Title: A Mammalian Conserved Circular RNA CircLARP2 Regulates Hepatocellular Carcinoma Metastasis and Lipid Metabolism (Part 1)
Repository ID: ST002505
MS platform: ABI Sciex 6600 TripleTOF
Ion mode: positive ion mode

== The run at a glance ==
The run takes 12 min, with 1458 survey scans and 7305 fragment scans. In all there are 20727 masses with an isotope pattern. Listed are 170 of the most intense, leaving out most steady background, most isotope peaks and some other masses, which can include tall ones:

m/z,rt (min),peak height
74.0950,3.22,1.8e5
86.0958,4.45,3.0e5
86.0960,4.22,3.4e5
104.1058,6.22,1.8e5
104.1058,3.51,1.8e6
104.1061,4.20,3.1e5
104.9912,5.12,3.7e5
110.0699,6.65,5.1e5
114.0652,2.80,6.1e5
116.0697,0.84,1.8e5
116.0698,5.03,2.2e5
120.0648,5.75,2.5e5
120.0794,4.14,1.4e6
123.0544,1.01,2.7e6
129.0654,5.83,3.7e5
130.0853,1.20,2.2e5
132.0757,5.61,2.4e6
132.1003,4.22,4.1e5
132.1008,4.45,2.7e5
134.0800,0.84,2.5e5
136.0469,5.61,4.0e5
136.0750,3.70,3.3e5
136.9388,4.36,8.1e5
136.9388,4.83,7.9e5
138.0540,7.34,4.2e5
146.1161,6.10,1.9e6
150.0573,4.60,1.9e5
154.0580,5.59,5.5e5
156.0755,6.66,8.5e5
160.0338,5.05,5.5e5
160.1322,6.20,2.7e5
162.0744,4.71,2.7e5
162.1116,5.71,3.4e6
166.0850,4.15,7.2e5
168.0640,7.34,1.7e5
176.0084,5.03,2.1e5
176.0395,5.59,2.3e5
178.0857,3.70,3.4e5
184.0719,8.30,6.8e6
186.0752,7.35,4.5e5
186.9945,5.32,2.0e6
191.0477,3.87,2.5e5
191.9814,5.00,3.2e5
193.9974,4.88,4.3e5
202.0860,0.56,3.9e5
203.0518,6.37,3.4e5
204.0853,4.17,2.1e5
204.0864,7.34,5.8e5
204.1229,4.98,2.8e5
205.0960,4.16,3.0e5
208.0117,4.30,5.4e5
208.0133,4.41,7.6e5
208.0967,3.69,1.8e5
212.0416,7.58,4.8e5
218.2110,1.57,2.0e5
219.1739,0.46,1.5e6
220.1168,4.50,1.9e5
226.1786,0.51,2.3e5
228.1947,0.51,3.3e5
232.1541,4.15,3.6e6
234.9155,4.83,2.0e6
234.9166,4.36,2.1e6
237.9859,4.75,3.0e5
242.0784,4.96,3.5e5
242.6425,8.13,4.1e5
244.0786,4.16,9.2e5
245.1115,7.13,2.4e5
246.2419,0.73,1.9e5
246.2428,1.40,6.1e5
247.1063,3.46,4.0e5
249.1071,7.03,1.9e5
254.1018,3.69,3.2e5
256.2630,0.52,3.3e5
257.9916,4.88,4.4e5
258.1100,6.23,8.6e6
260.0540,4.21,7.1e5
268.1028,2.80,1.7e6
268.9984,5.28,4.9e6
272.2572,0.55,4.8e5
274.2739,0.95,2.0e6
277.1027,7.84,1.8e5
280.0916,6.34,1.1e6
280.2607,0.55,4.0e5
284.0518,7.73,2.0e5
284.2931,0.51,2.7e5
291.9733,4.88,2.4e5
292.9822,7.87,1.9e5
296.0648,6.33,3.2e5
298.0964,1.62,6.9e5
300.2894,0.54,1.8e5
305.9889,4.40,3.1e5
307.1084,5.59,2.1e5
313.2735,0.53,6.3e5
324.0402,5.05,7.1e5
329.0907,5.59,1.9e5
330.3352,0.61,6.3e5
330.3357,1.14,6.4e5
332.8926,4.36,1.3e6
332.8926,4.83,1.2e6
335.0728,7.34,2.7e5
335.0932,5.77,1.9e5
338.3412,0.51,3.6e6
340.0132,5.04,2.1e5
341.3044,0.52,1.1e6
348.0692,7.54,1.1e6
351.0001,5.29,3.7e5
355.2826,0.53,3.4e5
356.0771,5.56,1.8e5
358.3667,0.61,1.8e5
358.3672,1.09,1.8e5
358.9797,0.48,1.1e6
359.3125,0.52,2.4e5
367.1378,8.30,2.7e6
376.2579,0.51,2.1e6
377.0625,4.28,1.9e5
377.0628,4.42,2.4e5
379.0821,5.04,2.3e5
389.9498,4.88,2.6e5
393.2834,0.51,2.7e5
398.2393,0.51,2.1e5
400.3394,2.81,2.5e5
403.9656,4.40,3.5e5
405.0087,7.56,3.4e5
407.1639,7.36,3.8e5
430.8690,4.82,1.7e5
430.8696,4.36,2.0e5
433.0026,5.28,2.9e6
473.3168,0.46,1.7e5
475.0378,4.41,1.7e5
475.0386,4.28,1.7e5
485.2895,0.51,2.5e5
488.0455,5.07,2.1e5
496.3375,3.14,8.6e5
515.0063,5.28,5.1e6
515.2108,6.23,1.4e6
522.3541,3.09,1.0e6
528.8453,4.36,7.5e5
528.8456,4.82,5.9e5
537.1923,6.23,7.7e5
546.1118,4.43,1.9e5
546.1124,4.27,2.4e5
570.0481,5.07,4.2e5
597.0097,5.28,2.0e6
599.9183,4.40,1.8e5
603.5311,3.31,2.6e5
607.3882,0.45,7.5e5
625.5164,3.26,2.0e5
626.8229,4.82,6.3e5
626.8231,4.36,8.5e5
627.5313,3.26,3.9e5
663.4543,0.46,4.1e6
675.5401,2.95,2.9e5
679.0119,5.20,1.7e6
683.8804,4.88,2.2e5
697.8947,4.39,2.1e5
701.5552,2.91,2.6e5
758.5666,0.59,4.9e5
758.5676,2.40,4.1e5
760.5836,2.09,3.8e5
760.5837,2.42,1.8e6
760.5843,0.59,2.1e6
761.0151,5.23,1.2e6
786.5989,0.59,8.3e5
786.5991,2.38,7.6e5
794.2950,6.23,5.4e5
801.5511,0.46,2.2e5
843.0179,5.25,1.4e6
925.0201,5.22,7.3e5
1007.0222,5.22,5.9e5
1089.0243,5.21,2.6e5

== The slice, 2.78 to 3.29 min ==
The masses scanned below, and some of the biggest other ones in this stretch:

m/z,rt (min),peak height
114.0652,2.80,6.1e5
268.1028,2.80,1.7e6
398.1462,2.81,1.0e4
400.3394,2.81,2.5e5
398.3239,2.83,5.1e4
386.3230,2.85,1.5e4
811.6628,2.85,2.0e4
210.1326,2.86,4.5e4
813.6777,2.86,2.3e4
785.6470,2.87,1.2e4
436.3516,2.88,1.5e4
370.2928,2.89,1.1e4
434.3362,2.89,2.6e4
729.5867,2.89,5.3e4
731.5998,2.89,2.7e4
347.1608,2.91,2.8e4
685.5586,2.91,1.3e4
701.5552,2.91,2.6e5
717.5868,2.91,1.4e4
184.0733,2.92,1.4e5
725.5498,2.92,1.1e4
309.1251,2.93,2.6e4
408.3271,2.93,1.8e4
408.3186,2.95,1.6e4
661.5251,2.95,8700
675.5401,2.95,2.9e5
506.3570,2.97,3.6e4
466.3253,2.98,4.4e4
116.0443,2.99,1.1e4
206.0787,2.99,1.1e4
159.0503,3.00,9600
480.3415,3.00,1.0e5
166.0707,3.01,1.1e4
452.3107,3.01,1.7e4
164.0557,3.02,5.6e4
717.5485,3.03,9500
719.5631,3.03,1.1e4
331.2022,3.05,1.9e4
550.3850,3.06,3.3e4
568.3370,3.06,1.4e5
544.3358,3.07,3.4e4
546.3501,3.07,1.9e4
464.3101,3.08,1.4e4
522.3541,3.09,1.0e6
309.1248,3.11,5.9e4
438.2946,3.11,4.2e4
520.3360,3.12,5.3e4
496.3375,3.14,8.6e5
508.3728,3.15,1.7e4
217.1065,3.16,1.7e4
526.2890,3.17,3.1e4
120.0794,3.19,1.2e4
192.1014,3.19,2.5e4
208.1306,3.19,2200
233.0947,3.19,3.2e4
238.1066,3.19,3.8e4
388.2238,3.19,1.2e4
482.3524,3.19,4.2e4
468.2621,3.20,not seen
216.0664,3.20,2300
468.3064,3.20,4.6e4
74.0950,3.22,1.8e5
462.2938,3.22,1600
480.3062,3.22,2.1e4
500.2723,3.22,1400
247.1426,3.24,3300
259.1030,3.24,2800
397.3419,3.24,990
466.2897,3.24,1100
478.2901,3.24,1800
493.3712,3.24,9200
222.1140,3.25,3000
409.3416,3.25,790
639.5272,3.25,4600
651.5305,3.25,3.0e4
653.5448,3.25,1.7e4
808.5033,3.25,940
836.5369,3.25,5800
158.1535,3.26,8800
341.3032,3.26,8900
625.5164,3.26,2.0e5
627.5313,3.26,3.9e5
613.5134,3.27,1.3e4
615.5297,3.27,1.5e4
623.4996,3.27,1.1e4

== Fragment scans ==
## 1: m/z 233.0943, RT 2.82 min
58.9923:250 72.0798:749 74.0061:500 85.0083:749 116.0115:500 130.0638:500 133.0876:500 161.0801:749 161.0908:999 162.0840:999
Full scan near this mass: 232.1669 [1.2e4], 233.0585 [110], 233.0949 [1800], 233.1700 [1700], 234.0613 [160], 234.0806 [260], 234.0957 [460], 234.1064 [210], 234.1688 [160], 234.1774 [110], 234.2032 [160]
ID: Likely formula C9H16N2O3S ([M+H]+, ion C9H17N2O3S+). Confidence 0.86. Likely class: Carboxylic acids and derivatives. A better scan would help confirm this.
Possible structures for C9H16N2O3S [M+H]+ (probability): CCCC1NC(C(=O)NCC(=O)O)CS1 (in silico) 0.09; CC(C)C1NC(C(=O)NCC(=O)O)CS1 (in silico) 0.03; something else 0.88
Peak formulas, by exact mass: 161.0908 C6H13N2O3+ (loss of C3H4S); 130.0638 C9H8N+; 74.0061 C2H4NS+; 72.0798 C4H10N+

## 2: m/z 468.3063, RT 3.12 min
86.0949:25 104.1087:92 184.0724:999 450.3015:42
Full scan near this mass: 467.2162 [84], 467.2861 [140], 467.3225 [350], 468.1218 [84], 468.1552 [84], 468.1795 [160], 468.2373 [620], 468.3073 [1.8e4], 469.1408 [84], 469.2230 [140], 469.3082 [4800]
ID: Ion formula C22H47NO7P+; adduct and structure open. Confidence 1.00. Likely class: Glycerophospholipids.
Peak formulas, by exact mass: 184.0724 C5H15NO4P+

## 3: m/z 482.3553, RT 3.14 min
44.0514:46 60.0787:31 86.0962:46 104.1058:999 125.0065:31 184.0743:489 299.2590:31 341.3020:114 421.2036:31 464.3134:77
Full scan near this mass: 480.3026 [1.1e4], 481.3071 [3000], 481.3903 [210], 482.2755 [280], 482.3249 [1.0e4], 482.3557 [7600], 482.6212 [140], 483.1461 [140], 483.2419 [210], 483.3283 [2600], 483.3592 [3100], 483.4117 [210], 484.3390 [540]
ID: Likely the lipid LPC O-16:0 (C24H52NO6P, [M+H]+). A better scan would help confirm this. Confidence 0.70. The spectrum may be mixed.
Peak formulas, by exact mass: 341.3020 C21H41O3+; 104.1058 C5H14NO+; 86.0962 C5H12N+

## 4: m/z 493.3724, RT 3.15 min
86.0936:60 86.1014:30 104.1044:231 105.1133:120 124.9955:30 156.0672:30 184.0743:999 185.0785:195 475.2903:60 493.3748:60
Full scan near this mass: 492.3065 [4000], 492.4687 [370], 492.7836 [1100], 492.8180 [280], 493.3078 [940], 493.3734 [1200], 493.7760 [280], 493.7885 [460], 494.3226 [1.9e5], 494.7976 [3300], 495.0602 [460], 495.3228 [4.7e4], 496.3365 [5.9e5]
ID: Ion formula probably C25H54N2O5P+. A better scan would help confirm this. The spectrum may be mixed.

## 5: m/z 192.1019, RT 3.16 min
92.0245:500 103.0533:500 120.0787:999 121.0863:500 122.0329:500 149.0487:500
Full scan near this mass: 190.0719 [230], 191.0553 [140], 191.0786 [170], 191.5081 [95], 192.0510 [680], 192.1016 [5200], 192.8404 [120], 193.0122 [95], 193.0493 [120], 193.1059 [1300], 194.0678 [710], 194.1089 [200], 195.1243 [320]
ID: Ion formula probably C11H14NO2+. A better scan would help confirm this. Much of the strong signal is not assigned to this ion.

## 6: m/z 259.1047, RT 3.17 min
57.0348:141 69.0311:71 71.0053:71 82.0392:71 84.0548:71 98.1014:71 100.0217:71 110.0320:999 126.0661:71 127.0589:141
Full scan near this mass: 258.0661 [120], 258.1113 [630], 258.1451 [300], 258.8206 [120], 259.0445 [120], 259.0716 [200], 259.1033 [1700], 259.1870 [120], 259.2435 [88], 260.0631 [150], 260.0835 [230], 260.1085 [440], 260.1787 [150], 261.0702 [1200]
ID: By mass alone: 57.0348 C3H5O+. No formula scored well. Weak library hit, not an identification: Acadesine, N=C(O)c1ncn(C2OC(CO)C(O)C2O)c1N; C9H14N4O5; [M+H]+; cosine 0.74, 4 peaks. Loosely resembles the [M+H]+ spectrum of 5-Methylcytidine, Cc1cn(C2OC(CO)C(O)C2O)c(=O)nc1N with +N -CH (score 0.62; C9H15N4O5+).

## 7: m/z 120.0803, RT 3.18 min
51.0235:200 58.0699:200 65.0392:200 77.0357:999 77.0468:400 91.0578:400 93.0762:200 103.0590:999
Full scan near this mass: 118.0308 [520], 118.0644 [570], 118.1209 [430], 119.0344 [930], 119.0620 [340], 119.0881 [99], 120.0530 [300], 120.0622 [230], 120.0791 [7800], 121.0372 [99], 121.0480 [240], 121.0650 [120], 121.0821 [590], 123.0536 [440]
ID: Ion formula C8H10N+; adduct and structure open. A better scan would help confirm this. Much of the strong signal is not assigned to this ion.

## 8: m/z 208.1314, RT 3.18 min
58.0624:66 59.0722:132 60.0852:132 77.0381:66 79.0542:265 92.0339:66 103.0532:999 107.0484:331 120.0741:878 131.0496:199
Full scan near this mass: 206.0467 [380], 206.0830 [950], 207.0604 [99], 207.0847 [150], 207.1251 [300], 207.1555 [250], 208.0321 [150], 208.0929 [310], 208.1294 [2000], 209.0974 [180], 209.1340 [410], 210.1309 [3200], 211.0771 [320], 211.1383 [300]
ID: Ion formula probably C12H18NO2+. The call may need more than this one scan. Confidence 0.71.
Peak formulas, by exact mass: 131.0496 C9H7O+; 107.0484 C7H7O+; 103.0532 C8H7+; 79.0542 C6H7+; 77.0381 C6H5+

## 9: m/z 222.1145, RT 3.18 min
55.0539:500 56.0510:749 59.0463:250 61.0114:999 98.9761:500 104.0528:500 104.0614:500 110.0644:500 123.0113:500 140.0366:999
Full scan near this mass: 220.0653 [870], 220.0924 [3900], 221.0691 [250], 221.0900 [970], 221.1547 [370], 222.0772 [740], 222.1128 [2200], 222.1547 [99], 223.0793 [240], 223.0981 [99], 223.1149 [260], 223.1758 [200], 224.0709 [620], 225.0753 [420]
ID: [M+H]+ of C9H19NO3S; best candidate, uncertain: CAPS, O=S(=O)(O)CCCNC1CCCCC1. Confidence 0.67. Likely class: Organic sulfonic acids and derivatives. A better scan would help confirm this.
Possible structures for C9H19NO3S [M+H]+ (probability): CAPS, O=S(=O)(O)CCCNC1CCCCC1 0.67; something else 0.33
Peak formulas, by exact mass: 140.0366 C3H10NO3S+ (loss of C6H10); 123.0113 C3H7O3S+ (loss of C6H13N); 104.0528 C4H10NS+; 61.0114 C2H5S+; 55.0539 C4H7+

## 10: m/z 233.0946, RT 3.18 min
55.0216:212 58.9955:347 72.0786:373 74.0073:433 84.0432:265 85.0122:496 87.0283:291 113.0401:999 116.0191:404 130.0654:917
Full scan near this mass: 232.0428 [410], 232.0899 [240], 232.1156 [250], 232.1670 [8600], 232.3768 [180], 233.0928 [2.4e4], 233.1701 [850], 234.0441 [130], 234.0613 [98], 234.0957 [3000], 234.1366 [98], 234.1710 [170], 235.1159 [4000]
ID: Ion formula probably C9H17N2O3S+. A better scan would help confirm this.

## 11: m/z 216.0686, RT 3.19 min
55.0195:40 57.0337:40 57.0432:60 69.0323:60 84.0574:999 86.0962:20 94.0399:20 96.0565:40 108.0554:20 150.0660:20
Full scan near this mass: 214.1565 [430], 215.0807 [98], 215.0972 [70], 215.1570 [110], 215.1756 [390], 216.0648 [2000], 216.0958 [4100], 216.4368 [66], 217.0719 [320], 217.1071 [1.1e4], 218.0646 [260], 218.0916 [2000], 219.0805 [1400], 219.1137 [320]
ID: Ion formula probably C9H14NO3S+. Another ion of the same compound would help confirm this. Confidence 0.90.
Peak formulas, by exact mass: 69.0323 C4H5O+; 57.0337 C3H5O+

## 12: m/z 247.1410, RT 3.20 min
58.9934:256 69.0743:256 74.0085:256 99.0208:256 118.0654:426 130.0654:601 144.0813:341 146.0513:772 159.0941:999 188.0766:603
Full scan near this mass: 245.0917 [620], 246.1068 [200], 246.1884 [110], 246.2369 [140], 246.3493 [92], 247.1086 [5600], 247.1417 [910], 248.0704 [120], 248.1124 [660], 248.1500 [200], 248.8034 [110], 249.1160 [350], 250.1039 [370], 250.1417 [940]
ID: No formula scored well. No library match. The spectrum may be mixed.

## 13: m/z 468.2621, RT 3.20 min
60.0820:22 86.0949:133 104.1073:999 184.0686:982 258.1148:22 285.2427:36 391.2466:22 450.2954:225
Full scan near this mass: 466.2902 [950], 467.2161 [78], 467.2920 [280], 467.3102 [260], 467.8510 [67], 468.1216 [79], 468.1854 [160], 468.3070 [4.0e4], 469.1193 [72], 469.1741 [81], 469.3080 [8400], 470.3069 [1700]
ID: By mass alone: 104.1073 C5H14NO+, 86.0949 C5H12N+. Often a marker: 104.1073 (choline); isomers are possible. No formula scored well. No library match.

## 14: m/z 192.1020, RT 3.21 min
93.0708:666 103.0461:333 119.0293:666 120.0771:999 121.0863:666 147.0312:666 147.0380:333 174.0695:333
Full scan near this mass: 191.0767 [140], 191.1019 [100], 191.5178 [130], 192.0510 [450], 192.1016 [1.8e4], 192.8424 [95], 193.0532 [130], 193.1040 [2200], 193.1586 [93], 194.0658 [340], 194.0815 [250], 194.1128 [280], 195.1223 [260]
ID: Ion formula probably C11H14NO2+. A better scan would help confirm this. Much of the strong signal is not assigned to this ion.

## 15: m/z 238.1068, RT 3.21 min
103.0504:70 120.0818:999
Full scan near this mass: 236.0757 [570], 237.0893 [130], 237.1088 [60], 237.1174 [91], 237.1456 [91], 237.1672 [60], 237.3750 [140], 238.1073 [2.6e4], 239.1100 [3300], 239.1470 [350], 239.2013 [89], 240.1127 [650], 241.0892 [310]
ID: N-lactoyl-phenylalanine, CC(O)C(=O)NC(Cc1ccccc1)C(=O)O; C12H15NO4, [M+H]+. No standard was run. Confidence 0.92. Likely class: Carboxylic acids and derivatives.
Possible structures for C12H15NO4 [M+H]+ (probability): N-lactoyl-phenylalanine, CC(O)C(=O)NC(Cc1ccccc1)C(=O)O 0.92; something else 0.08
Peak formulas, by exact mass: 120.0818 C8H10N+ phenylalanine immonium

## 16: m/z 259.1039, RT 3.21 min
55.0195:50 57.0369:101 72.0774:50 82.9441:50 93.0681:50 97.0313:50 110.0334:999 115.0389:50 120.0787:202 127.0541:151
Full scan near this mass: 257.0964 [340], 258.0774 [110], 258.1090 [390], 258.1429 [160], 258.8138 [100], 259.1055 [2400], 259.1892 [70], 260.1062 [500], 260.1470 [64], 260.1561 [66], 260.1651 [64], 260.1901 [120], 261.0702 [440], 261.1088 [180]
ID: Likely formula C9H14N4O5 ([M+H]+, ion C9H15N4O5+). Confidence 0.85.
Possible structures for C9H14N4O5 [M+H]+ (probability): Acadesine, NC(=O)c1ncn(C2OC(CO)C(O)C2O)c1N 0.33; something else 0.67
Peak formulas, by exact mass: 115.0389 C5H7O3+; 110.0334 C4H4N3O+

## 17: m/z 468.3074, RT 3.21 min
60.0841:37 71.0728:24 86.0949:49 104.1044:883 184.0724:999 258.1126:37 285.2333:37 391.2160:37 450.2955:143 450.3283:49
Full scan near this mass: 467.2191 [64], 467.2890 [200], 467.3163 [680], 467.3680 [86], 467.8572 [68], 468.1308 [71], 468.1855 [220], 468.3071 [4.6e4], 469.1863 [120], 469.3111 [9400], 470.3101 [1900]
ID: Lipid LPC 14:0 (C22H46NO7P, [M+H]+), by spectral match.
Peak formulas, by exact mass: 450.2955 C22H45NO6P+ (loss of H2O); 184.0724 C5H15NO4P+; 86.0949 C5H12N+

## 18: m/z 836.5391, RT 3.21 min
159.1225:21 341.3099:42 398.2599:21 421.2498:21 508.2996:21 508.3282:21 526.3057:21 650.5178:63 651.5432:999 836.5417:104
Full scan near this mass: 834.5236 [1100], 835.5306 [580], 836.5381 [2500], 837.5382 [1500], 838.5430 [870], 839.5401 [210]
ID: Ion formula probably C46H79NO10P+. Confidence 0.80. Likely class: Glycerophospholipids.

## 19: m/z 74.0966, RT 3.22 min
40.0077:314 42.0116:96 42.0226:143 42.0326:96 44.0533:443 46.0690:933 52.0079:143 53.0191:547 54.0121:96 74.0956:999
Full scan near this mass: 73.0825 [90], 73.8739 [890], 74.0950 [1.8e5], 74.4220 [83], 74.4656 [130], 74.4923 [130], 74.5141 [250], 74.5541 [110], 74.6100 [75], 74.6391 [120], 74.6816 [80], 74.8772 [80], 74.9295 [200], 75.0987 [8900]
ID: Ion formula probably C4H12N+. Much of the strong signal is not assigned to this ion.

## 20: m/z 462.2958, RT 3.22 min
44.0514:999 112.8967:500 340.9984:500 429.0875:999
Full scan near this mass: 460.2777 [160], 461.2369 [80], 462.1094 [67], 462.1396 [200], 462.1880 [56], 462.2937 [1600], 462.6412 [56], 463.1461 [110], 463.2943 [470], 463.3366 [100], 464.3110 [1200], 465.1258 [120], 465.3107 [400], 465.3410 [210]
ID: Ion formula C23H45NO6P+; adduct and structure open. Another ion of the same compound would help confirm this. Much of the strong signal is not assigned to this ion.

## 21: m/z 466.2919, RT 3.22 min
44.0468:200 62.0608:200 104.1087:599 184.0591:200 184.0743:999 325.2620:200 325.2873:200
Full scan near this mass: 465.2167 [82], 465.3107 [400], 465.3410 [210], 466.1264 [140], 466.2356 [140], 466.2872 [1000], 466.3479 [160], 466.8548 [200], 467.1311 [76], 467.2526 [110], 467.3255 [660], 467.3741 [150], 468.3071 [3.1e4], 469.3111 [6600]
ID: Likely the lipid LPC 14:1 (C22H44NO7P, [M+H]+). Confidence 0.73.
Peak formulas, by exact mass: 184.0591 C8H10NO4+; 62.0608 C2H8NO+

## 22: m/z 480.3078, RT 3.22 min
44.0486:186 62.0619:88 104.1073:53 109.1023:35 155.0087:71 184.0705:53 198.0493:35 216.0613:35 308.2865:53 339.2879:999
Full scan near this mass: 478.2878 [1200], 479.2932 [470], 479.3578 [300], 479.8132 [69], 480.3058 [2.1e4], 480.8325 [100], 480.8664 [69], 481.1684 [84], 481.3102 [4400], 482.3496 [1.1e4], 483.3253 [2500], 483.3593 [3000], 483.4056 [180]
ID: Ion formula C23H47NO7P+; adduct and structure open. Confidence 0.99. Likely class: Glycerophospholipids.
Peak formulas, by exact mass: 339.2879 C21H39O3+; 155.0087 C3H8O5P+; 104.1073 C5H14NO+; 44.0486 C2H6N+

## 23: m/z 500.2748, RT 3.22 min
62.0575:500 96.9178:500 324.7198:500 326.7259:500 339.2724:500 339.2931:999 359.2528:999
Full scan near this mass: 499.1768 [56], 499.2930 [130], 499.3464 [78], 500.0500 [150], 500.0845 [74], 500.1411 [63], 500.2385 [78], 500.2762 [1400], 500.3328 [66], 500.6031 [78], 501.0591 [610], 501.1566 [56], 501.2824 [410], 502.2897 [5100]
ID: Ion formula probably C23H44NNaO7P+. Another ion of the same compound would help confirm this.

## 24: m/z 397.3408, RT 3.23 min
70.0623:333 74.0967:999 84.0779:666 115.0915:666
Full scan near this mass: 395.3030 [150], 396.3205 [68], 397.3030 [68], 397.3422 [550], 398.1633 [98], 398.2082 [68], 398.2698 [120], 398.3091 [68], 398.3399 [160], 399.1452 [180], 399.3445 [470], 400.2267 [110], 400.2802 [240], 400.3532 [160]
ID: Ion formula probably C23H45N2O3+.

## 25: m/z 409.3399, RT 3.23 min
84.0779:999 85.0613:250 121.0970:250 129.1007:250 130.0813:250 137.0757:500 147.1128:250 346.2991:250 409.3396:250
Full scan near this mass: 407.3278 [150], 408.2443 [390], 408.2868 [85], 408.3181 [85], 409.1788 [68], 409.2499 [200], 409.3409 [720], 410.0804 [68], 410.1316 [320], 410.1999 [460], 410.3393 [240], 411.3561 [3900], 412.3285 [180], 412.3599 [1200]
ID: Ion formula probably C24H45N2O3+.

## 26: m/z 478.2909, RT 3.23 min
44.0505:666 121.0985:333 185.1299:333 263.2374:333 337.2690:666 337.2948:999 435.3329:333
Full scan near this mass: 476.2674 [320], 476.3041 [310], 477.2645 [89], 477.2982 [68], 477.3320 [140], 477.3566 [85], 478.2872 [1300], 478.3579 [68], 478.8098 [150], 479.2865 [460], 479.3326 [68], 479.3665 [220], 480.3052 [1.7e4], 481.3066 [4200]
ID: Fragments are those of a lysophosphatidylethanolamine. Mass fits LPE 18:2, C23H44NO7P, as [M+H]+.
Peak formulas, by exact mass: 263.2374 C18H31O+; 44.0505 C2H6N+

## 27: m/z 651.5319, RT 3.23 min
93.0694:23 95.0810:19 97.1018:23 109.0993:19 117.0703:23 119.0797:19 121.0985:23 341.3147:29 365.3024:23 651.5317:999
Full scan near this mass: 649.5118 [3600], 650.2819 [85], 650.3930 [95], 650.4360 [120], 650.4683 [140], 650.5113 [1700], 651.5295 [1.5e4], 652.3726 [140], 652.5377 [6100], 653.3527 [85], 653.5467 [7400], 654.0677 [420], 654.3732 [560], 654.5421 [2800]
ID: Ion formula probably C43H71O4+. A better scan would help confirm this.

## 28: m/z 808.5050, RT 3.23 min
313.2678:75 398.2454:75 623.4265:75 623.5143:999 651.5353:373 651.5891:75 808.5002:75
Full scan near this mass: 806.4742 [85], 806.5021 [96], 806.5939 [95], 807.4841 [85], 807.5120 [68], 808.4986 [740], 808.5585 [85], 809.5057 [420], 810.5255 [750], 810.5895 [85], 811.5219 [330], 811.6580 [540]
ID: A weak lead: PS 36:3, C42H76NO10P, [M+Na]+. Another ion of the same compound would help confirm this. Confidence 0.62.

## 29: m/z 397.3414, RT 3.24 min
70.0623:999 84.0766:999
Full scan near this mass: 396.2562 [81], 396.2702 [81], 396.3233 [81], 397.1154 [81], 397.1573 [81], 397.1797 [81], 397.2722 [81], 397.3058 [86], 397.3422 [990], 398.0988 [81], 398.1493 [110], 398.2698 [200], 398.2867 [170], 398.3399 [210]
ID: Ion formula probably C23H45N2O3+. A better scan would help confirm this.

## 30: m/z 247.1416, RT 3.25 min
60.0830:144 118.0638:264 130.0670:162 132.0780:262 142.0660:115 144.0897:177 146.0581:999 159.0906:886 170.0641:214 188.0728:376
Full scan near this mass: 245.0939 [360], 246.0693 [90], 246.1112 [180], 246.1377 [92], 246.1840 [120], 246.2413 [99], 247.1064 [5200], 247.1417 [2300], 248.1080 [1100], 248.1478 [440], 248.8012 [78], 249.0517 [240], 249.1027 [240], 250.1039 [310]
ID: Ion formula C14H19N2O2+; adduct and structure open. A better scan would help confirm this. Much of the strong signal is not assigned to this ion. The spectrum may be mixed.

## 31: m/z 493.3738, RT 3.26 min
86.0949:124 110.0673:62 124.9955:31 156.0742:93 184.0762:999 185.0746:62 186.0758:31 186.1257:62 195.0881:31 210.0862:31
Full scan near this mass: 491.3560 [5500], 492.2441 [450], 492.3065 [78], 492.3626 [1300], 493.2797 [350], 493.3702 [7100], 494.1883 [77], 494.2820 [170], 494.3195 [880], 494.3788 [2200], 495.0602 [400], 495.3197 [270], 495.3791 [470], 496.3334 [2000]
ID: Ion formula probably C25H54N2O5P+.

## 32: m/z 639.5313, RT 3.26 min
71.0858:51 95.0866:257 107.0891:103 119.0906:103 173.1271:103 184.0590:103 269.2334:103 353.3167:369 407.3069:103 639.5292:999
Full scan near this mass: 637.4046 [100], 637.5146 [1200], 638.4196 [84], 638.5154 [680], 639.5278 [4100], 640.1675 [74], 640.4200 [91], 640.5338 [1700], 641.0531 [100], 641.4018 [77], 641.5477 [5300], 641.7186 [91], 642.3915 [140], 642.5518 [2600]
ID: By mass alone: 95.0866 C7H11+, 71.0858 C5H11+. No formula scored well. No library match.

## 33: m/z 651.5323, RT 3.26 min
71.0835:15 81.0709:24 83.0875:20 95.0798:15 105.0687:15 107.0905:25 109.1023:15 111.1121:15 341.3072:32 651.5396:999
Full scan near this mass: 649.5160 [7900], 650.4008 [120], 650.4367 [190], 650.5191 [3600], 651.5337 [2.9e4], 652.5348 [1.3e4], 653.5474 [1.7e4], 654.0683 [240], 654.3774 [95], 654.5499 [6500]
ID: Ion formula probably C43H71O4+. A better scan would help confirm this.

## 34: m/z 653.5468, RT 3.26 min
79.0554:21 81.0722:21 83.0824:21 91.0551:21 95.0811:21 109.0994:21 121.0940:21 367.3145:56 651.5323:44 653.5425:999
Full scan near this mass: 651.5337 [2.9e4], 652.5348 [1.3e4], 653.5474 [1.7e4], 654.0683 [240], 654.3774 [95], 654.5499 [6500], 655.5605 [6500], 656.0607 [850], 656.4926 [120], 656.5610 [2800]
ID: By mass alone: 91.0551 C7H7+, 79.0554 C6H7+. Often a marker: 91.0551 (benzyl or tropylium); isomers are possible. No formula scored well. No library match.

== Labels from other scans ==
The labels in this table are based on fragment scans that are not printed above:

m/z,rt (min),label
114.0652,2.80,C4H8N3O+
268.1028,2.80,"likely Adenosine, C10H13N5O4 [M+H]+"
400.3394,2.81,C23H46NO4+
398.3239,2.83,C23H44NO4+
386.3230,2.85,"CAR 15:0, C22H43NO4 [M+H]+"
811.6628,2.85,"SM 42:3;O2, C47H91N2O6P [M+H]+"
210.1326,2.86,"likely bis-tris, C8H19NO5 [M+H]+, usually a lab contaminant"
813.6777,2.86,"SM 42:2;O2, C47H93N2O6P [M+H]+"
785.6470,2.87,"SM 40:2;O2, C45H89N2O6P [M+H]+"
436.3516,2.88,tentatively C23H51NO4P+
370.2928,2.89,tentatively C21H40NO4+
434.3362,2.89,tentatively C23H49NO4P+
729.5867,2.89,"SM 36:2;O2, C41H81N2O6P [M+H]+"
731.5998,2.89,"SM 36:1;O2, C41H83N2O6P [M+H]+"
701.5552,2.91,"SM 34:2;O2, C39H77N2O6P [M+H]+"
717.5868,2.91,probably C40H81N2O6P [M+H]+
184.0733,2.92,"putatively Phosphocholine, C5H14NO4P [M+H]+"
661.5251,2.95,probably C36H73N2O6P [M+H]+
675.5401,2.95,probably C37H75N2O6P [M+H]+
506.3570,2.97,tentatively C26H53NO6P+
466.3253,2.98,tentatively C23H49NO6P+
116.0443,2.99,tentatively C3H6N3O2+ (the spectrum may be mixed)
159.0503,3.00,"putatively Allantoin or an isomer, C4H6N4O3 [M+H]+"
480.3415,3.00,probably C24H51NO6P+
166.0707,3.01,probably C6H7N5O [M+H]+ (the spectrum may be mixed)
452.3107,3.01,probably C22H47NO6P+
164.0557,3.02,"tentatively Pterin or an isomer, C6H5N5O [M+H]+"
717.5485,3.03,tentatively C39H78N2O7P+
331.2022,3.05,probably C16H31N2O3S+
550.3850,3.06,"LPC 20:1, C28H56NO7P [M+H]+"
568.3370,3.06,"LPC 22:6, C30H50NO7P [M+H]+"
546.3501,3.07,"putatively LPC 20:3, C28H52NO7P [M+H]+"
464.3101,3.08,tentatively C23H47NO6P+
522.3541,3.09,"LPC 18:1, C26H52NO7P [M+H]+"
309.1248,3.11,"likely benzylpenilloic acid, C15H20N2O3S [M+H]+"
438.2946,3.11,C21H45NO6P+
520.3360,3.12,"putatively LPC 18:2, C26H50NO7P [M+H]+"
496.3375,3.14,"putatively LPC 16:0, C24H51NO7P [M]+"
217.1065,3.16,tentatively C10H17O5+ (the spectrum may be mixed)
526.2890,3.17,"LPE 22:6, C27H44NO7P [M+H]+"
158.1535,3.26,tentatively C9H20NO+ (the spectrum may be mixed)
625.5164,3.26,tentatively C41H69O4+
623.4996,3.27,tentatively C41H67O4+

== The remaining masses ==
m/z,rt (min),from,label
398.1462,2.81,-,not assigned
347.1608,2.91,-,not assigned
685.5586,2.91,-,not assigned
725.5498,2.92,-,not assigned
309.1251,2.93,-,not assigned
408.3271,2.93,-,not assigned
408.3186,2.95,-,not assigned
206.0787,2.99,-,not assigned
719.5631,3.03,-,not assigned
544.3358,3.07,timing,probably [M+Na]+ of the molecule that gives 522.3541 (LPC 18:1)
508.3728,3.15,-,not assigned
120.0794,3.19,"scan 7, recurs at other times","probably C8H10N+ (the spectrum may be mixed) (perhaps background, or a peak's tail)"
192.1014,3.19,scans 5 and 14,tentatively C11H14NO2+ (the spectrum may be mixed)
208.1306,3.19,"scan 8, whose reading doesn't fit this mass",not assigned
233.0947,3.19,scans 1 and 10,probably C9H16N2O3S [M+H]+
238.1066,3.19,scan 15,"N-lactoyl-phenylalanine, C12H15NO4 [M+H]+"
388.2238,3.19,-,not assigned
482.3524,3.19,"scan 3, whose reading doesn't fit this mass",not assigned
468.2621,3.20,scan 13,not assigned
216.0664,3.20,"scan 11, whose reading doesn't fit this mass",not assigned
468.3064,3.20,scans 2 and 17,"putatively LPC 14:0, C22H46NO7P [M+H]+"
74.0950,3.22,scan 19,tentatively C4H12N+ (the spectrum may be mixed)
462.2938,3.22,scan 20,probably C23H45NO6P+ (the spectrum may be mixed)
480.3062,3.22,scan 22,C23H47NO7P+
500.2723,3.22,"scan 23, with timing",probably [M+Na]+ of the molecule that gives 478.2901 (LPE 18:2)
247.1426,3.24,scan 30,probably C14H19N2O2+ (the spectrum may be mixed)
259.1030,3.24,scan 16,probably C9H14N4O5 [M+H]+
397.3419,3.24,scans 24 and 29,tentatively C23H45N2O3+
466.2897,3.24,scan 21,"likely LPC 14:1, C22H44NO7P [M+H]+"
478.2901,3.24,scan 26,"LPE 18:2, C23H44NO7P [M+H]+"
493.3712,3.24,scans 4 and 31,tentatively C25H54N2O5P+ (the spectrum may be mixed)
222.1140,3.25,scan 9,"tentatively CAPS, C9H19NO3S [M+H]+, usually a lab contaminant"
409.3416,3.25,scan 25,tentatively C24H45N2O3+
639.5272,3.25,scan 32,not assigned
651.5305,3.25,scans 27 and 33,tentatively C43H71O4+
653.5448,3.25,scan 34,not assigned
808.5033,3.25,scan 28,"tentatively PS 36:3, C42H76NO10P [M+Na]+"
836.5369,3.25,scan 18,tentatively C46H79NO10P+
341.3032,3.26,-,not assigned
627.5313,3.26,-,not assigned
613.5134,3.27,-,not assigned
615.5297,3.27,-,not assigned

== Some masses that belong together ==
- At 3.09 min, 2 masses probably come from one molecule, LPC 18:1 (C26H52NO7P): 522.3541 [M+H]+ and 544.3358 [M+Na]+.
- At 3.24 min, 2 masses probably come from one molecule, LPE 18:2 (C23H44NO7P): 478.2901 [M+H]+ and 500.2723 [M+Na]+.